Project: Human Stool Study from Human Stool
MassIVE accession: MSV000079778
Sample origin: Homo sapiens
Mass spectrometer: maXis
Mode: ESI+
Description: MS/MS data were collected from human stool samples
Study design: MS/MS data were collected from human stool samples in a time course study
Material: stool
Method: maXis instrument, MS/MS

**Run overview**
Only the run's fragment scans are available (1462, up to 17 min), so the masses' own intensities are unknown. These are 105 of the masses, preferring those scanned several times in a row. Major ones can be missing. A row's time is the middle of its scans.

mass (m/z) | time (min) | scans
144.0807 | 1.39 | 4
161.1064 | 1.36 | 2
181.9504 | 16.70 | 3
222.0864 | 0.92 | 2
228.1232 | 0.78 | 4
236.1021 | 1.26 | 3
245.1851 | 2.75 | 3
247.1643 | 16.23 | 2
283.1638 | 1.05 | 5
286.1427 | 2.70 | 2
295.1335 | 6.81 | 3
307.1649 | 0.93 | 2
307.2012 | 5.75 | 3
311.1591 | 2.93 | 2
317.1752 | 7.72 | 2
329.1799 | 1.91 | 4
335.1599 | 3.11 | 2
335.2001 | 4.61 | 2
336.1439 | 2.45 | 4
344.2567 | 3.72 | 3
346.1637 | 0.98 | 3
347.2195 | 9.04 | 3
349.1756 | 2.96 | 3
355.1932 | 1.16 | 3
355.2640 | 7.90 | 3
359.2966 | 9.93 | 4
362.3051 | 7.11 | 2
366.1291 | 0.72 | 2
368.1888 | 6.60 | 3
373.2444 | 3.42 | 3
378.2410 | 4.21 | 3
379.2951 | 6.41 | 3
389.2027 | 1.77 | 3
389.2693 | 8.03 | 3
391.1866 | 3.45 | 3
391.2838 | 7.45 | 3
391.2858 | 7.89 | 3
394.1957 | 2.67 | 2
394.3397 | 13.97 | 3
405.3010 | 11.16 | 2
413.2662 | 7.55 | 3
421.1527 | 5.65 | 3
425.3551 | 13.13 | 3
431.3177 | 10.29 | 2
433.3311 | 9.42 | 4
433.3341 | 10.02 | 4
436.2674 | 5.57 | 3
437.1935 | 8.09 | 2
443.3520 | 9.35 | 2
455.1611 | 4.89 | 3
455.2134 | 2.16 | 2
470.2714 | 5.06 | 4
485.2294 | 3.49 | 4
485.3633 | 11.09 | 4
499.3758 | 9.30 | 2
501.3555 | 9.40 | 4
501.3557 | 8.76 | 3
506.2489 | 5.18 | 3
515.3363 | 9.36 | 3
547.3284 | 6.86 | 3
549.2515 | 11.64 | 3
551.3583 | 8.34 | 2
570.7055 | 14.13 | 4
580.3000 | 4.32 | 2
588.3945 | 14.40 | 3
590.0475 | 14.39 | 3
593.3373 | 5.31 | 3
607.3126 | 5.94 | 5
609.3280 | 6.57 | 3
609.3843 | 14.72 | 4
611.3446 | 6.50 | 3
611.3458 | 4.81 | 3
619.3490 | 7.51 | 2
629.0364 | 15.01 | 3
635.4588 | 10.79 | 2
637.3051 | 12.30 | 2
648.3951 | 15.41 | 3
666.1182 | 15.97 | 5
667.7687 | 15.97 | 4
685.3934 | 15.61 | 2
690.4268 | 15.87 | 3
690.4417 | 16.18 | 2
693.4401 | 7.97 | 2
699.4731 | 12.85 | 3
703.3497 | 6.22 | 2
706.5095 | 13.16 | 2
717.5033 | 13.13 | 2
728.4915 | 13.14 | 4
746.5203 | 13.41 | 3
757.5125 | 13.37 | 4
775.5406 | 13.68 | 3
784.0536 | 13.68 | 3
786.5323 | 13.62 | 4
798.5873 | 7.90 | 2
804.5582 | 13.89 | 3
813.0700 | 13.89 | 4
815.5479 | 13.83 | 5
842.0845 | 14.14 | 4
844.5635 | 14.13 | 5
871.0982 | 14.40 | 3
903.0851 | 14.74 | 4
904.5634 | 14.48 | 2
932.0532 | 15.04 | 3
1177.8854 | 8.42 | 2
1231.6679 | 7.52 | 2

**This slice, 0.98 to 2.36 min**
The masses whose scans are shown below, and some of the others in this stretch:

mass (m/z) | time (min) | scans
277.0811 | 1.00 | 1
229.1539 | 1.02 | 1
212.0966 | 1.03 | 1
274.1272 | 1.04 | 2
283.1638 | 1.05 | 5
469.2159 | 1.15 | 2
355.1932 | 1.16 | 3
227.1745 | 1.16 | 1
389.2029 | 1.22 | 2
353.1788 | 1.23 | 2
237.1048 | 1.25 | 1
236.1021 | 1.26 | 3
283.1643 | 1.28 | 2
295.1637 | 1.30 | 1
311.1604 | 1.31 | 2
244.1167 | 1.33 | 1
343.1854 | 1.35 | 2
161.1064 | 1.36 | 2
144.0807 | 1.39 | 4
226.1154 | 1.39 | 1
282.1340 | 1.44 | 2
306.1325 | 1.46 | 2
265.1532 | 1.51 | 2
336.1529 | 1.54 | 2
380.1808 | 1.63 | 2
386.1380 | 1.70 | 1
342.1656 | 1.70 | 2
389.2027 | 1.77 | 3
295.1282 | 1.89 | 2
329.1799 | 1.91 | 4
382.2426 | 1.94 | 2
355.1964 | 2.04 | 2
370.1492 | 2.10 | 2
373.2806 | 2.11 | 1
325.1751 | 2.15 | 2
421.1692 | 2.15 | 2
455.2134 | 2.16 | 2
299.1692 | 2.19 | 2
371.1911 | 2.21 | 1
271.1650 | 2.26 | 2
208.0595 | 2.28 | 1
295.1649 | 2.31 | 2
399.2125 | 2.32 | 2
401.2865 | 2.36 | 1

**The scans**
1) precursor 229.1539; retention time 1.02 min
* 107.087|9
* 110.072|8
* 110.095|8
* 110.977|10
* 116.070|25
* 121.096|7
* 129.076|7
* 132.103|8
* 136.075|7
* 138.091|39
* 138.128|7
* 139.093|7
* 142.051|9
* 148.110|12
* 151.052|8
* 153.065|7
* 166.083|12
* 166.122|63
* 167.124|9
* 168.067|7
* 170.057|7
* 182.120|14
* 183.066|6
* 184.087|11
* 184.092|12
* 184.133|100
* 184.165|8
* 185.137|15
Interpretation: Tentative composition C11H21N2O3+. This scan alone may not settle the call. Estimated probability 0.73.
Annotated peaks: 110.095 C7H12N+ (loss of C4H9NO3); 116.070 C5H10NO2+ (loss of C6H11NO); 121.096 C4H13N2O2+ (loss of C7H8O); 136.075 C8H10NO+; 138.091 C8H12NO+ (loss of C3H9NO2); 138.128 C9H16N+ (loss of C2H5NO3); 142.051 C6H8NO3+ (loss of C5H13N); 166.122 C10H16NO+ (loss of CH5NO2); 184.133 C10H18NO2+ (loss of CH3NO)

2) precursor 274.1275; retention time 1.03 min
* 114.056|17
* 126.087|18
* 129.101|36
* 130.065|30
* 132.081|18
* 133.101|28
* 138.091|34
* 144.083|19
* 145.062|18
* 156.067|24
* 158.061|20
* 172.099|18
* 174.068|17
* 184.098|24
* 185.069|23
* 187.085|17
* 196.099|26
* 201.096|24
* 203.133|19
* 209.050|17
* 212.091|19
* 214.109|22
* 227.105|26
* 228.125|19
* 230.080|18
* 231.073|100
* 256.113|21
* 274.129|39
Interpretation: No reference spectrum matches. No formula scored well. Low-mass fragments fit 133.101 C10H13+, 132.081 C9H10N+, 130.065 C9H8N+.

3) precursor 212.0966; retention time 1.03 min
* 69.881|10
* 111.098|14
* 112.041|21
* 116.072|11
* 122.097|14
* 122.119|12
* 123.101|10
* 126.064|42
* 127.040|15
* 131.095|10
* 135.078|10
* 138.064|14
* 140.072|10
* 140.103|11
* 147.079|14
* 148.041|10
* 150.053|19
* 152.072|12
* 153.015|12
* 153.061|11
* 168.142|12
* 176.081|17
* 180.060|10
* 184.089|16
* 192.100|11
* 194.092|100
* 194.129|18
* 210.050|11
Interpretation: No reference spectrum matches. No formula scored well. Low-mass fragments fit 122.097 C8H12N+.

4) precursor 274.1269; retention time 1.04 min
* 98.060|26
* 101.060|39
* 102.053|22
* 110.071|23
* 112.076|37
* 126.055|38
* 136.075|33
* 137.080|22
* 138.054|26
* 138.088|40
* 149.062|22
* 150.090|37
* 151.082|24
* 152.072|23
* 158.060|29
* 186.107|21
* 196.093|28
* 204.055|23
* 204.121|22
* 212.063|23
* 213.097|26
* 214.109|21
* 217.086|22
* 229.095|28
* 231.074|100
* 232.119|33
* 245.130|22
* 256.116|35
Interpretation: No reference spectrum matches. No formula scored well. Losses from the precursor: H2O to 256.116.

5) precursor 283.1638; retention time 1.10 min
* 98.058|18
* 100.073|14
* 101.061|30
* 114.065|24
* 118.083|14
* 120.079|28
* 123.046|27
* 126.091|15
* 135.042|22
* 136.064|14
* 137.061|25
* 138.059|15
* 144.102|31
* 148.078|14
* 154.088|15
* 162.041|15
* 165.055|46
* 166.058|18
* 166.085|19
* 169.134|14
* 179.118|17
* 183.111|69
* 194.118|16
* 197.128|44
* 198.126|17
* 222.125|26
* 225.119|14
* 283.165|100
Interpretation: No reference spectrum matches. No formula scored well. Low-mass fragments fit 144.102 C7H14NO2+, 101.061 C5H9O2+.

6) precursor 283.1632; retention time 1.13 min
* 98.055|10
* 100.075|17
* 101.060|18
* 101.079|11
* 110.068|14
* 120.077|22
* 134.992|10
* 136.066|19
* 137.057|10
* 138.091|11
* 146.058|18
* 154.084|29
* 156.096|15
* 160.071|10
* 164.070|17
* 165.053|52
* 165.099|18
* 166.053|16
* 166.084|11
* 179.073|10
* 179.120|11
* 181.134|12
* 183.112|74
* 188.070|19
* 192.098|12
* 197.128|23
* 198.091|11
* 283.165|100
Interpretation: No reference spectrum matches. No formula scored well. Losses from the precursor: C3H9NO2 to 192.098.

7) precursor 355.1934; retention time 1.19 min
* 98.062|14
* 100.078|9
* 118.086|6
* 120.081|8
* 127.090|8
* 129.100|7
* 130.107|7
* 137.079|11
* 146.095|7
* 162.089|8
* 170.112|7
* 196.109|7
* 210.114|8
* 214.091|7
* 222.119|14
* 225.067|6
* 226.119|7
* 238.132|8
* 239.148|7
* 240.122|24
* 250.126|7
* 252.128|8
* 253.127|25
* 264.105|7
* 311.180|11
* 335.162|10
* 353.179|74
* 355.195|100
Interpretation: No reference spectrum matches. No formula scored well. Low-mass fragments fit 120.081 C8H10N+, 118.086 C5H12NO2+.

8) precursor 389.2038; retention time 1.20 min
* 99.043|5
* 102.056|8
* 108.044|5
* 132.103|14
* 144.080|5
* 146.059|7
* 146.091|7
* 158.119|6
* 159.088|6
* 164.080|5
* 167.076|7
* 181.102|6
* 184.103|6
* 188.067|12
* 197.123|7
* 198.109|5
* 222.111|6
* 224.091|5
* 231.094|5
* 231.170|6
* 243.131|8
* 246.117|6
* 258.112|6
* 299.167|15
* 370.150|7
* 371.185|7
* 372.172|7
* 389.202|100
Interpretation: Likely formula C16H28N4O7 ([M+H]+, ion C16H29N4O7+). This scan alone may not settle the call. Estimated probability 0.78.
Annotated peaks: 99.043 C5H7O2+; 108.044 C6H6NO+; 144.080 C10H10N+; 146.059 C7H6N4+•; 159.088 C5H11N4O2+; 181.102 C14H13+; 188.067 C6H10N3O4+; 198.109 C5H16N3O5+ (loss of C11H13NO2); 224.091 C11H14NO4+ (loss of C5H15N3O3); 231.094 C4H15N4O7+ (loss of C12H14); 231.170 C11H23N2O3+ (loss of C5H6N2O4); 243.131 C6H19N4O6+ (loss of C10H10O); 258.112 C15H16NO3+; 389.202 C16H29N4O7+ (precursor)

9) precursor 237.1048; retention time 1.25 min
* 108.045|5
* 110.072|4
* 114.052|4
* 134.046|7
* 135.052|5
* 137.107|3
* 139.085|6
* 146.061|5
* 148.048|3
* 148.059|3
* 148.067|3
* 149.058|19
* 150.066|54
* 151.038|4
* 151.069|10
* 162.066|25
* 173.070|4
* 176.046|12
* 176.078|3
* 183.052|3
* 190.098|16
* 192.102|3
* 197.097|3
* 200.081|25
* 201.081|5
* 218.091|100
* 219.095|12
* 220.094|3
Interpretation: Likely formula C11H13N3O3 ([M+H]+, ion C11H14N3O3+). Estimated probability 0.87. Likely class: Carboxylic acids and derivatives. What was isolated is the M+1 isotope of that ion.

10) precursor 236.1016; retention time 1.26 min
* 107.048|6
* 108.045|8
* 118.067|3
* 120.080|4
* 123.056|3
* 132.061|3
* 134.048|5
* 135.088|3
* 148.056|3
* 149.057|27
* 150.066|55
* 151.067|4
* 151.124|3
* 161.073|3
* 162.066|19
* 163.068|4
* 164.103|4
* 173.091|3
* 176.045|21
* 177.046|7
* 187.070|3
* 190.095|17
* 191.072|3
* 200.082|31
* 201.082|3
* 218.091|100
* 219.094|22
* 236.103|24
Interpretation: Likely formula C11H13N3O3 ([M+H]+, ion C11H14N3O3+). Estimated probability 0.97. Likely class: Carboxylic acids and derivatives.
Candidates for C11H13N3O3 [M+H]+, with the chance of each: O=C(O)CCCNc1nc2ccc(O)cc2[nH]1 (in silico), p=18%; not listed, p=82%
Annotated peaks: 108.045 C6H6NO+ (loss of C5H8N2O2); 120.080 C8H10N+ (loss of C3H4N2O3); 149.057 C7H7N3O+•; 150.066 C7H8N3O+ (loss of C4H6O2); 162.066 C8H8N3O+ (loss of C3H6O2); 176.045 C8H6N3O2+ (loss of C3H8O); 200.082 C11H10N3O+ (loss of 2 H2O); 218.091 C11H12N3O2+ (loss of H2O); 236.103 C11H14N3O3+ (precursor)

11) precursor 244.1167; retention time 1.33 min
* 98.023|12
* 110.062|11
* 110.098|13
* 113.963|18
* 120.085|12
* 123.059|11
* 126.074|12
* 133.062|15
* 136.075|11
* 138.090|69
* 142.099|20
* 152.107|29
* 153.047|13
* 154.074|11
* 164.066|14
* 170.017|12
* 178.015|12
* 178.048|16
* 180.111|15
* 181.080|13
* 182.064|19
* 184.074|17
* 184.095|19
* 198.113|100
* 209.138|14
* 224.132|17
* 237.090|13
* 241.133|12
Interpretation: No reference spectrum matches. Formula candidates: C11H18NO5+ 0.34. Losses from the precursor: C2H4O2 to 184.095. Low-mass fragments fit 98.023 C4H4NO2+.

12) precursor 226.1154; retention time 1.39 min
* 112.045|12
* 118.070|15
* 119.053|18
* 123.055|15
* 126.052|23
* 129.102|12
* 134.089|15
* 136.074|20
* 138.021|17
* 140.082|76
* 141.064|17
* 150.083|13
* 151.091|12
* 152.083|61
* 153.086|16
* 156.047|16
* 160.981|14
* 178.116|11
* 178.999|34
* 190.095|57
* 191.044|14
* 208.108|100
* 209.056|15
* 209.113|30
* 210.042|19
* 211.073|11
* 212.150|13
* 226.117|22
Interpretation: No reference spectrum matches. No formula scored well. Losses from the precursor: 2 H2O to 190.095.

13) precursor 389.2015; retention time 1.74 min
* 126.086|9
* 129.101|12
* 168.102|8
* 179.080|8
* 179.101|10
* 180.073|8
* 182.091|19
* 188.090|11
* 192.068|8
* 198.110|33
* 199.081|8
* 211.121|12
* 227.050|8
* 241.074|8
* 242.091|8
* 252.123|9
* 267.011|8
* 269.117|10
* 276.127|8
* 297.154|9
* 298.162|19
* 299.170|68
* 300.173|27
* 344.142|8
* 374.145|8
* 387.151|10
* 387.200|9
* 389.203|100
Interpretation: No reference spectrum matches. No formula scored well. Losses from the precursor: C2H7N to 344.142.

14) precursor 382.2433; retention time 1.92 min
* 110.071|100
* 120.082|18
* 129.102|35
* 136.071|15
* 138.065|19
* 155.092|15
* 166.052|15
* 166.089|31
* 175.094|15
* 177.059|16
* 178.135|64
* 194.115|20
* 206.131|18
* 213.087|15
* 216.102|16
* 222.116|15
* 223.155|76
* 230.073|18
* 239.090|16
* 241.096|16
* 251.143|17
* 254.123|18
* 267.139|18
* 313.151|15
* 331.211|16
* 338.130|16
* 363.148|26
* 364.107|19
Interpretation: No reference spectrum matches. No formula scored well. Low-mass fragments fit 155.092 C6H11N4O+, 120.082 C8H10N+, 110.071 C5H8N3+.

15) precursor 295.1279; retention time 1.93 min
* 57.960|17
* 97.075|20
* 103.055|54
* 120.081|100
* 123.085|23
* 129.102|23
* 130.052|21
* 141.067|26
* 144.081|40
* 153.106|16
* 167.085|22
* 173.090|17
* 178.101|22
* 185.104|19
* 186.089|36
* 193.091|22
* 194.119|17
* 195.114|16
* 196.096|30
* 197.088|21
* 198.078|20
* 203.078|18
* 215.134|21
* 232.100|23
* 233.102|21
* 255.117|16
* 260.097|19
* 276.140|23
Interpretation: Likely formula C14H18N2O5 ([M+H]+, ion C14H19N2O5+). This scan alone may not settle the call. Estimated probability 0.70.
Candidates for C14H18N2O5 [M+H]+, with the chance of each: Glutamylphenylalanine, NC(CCC(=O)NC(Cc1ccccc1)C(=O)O)C(=O)O, p=17%; CC(=O)NC(CO)C(=O)NC(Cc1ccccc1)C(=O)O, p=6%; not listed, p=77%
Annotated peaks: 97.075 C5H9N2+ (loss of C9H10O5); 103.055 C8H7+ (loss of C6H12N2O5); 120.081 C8H10N+ (loss of C6H9NO5); 129.102 C6H13N2O+ (loss of C8H6O4); 130.052 C8H6N2+•; 141.067 C6H9N2O2+ (loss of C8H10O3); 144.081 C10H10N+ (loss of C4H9NO5); 167.085 C13H11+; 194.119 C11H16NO2+ (loss of C3H3NO3); 195.114 C10H15N2O2+ (loss of C4H4O3); 196.096 C10H14NO3+ (loss of C4H5NO2); 198.078 C12H10N2O+•

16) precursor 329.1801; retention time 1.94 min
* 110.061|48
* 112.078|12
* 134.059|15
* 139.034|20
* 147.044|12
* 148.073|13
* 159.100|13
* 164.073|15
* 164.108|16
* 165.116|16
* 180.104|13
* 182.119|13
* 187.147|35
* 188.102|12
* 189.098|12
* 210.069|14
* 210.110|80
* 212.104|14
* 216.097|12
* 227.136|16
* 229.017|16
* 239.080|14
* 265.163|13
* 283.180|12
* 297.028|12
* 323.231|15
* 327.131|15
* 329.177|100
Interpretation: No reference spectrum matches. No formula scored well. Losses from the precursor: CH2O2 + H2O to 265.163. Low-mass fragments fit 110.061 C6H8NO+.

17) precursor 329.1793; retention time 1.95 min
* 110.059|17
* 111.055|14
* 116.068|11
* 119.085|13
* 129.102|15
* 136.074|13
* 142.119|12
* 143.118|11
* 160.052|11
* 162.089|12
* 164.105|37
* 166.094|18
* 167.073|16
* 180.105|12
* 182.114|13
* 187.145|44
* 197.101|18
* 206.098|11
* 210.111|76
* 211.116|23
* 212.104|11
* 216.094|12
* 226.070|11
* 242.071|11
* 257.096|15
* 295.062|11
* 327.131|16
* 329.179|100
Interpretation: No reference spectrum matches. No formula scored well. Low-mass fragments fit 119.085 C9H11+, 111.055 C5H7N2O+.

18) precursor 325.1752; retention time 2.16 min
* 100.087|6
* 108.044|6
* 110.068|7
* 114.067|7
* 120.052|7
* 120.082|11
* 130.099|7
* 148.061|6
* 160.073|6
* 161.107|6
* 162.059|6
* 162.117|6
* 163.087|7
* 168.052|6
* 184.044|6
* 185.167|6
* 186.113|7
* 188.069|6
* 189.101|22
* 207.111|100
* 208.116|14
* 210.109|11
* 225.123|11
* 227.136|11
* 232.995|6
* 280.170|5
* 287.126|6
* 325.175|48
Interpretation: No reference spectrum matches. No formula scored well. Low-mass fragments fit 161.107 C10H13N2+, 120.082 C8H10N+.

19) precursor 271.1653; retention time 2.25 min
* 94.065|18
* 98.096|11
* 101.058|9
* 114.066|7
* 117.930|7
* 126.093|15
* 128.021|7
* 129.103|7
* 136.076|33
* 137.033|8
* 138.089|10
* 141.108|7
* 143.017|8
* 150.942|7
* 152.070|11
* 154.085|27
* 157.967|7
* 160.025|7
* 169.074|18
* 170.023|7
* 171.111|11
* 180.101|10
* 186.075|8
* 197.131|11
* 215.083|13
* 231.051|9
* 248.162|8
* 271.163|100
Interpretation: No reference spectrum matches. No formula scored well. Losses from the precursor: C3H9NO2 to 180.101. Low-mass fragments fit 129.103 C6H13N2O+, 98.096 C6H12N+, 94.065 C6H8N+.

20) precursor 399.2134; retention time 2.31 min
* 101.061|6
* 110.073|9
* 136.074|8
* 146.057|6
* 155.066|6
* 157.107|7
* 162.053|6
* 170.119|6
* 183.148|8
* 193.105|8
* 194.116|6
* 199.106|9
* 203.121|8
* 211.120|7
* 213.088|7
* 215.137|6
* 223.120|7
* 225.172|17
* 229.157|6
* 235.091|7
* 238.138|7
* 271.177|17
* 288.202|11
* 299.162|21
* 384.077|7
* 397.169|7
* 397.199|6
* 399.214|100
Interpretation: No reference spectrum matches. No formula scored well. Low-mass fragments fit 101.061 C5H9O2+.

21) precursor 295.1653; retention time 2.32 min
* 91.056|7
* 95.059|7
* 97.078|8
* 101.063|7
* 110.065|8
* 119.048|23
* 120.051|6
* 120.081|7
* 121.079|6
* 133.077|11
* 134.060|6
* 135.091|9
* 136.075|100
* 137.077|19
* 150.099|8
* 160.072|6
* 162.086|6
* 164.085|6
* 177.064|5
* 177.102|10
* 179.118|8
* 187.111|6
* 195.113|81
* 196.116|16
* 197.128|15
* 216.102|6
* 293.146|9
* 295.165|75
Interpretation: Tentatively H-Tyr-Leu-OH, CC(C)CC(NC(=O)C(N)Cc1ccc(O)cc1)C(=O)O or a related isomer (C15H22N2O4, [M+H]+). Estimated probability 0.56. Likely class: Carboxylic acids and derivatives.
Candidates for C15H22N2O4 [M+H]+, with the chance of each: H-Tyr-Leu-OH, CC(C)CC(NC(=O)C(N)Cc1ccc(O)cc1)C(=O)O, p=9%; H-Tyr-Ile-OH, CCC(C)C(NC(=O)C(N)Cc1ccc(O)cc1)C(=O)O, p=8%; 2-(6-aminohexanoylamino)-3-(4-hydroxyphenyl)propanoic acid, NCCCCCC(=O)NC(Cc1ccc(O)cc1)C(=O)O, p=6%; H-Leu-Tyr-OH, CC(C)CC(N)C(=O)NC(Cc1ccc(O)cc1)C(=O)O, p=4%; Ile-Tyr, CCC(C)C(N)C(=O)NC(Cc1ccc(O)cc1)C(=O)O, p=3%; not listed, p=70%
Annotated peaks: 119.048 C8H7O+ (loss of C7H16N2O3); 120.081 C8H10N+ (loss of C7H13NO4); 133.077 C8H9N2+ (loss of C7H14O4); 134.060 C8H8NO+ (loss of C7H15NO3); 135.091 C8H11N2+ (loss of C7H12O4); 136.075 C8H10NO+ (loss of C7H13NO3); 177.102 C10H13N2O+ (loss of C5H10O3); 179.118 C10H15N2O+ (loss of C5H8O3); 187.111 C13H15O+ (loss of C2H8N2O3); 195.113 C10H15N2O2+ (loss of C5H8O2); 197.128 C10H17N2O2+ (loss of C5H6O2); 216.102 C13H14NO2+; 295.165 C15H23N2O4+ (precursor)

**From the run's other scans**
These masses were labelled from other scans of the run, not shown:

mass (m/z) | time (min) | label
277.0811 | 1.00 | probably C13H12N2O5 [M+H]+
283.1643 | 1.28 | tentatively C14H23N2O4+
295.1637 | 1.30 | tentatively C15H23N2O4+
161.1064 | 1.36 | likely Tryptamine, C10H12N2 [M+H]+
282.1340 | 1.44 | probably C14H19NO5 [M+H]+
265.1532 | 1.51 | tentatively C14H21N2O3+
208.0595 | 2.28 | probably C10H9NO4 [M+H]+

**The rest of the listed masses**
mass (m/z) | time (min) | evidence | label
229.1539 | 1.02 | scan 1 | tentatively C11H21N2O3+
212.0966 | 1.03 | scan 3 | no label
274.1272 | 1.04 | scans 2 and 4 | no label
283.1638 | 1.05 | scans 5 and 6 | no label
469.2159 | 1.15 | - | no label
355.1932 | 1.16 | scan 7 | no label
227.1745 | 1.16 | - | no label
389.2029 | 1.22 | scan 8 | probably C16H28N4O7 [M+H]+
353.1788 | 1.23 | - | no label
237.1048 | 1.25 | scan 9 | perhaps an isotope peak of C11H14N3O3+
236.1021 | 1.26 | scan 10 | probably C11H13N3O3 [M+H]+
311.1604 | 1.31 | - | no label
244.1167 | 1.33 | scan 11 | no label
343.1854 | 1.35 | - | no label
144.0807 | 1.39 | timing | probably [M+H-NH3]+ of the molecule that gives 161.1064 (likely Tryptamine)
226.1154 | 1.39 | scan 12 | no label
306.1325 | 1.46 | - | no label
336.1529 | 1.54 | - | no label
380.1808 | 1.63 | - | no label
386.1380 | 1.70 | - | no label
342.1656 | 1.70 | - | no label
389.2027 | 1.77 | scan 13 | no label
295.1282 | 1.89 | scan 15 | probably C14H18N2O5 [M+H]+
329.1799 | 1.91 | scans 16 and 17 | no label
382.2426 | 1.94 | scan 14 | no label
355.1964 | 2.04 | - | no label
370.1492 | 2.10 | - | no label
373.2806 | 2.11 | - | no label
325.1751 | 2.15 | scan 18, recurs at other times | no label (perhaps background, or a peak's tail)
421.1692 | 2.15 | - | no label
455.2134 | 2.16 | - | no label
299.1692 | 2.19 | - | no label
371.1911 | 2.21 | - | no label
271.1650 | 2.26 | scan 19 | no label
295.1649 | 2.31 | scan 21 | tentatively H-Tyr-Leu-OH or an isomer, C15H22N2O4 [M+H]+
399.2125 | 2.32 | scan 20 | no label
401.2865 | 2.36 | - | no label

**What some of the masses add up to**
- At 1.36 min, 2 masses probably come from one molecule, likely Tryptamine (C10H12N2): 161.1064 [M+H]+ and 144.0807 [M+H-NH3]+.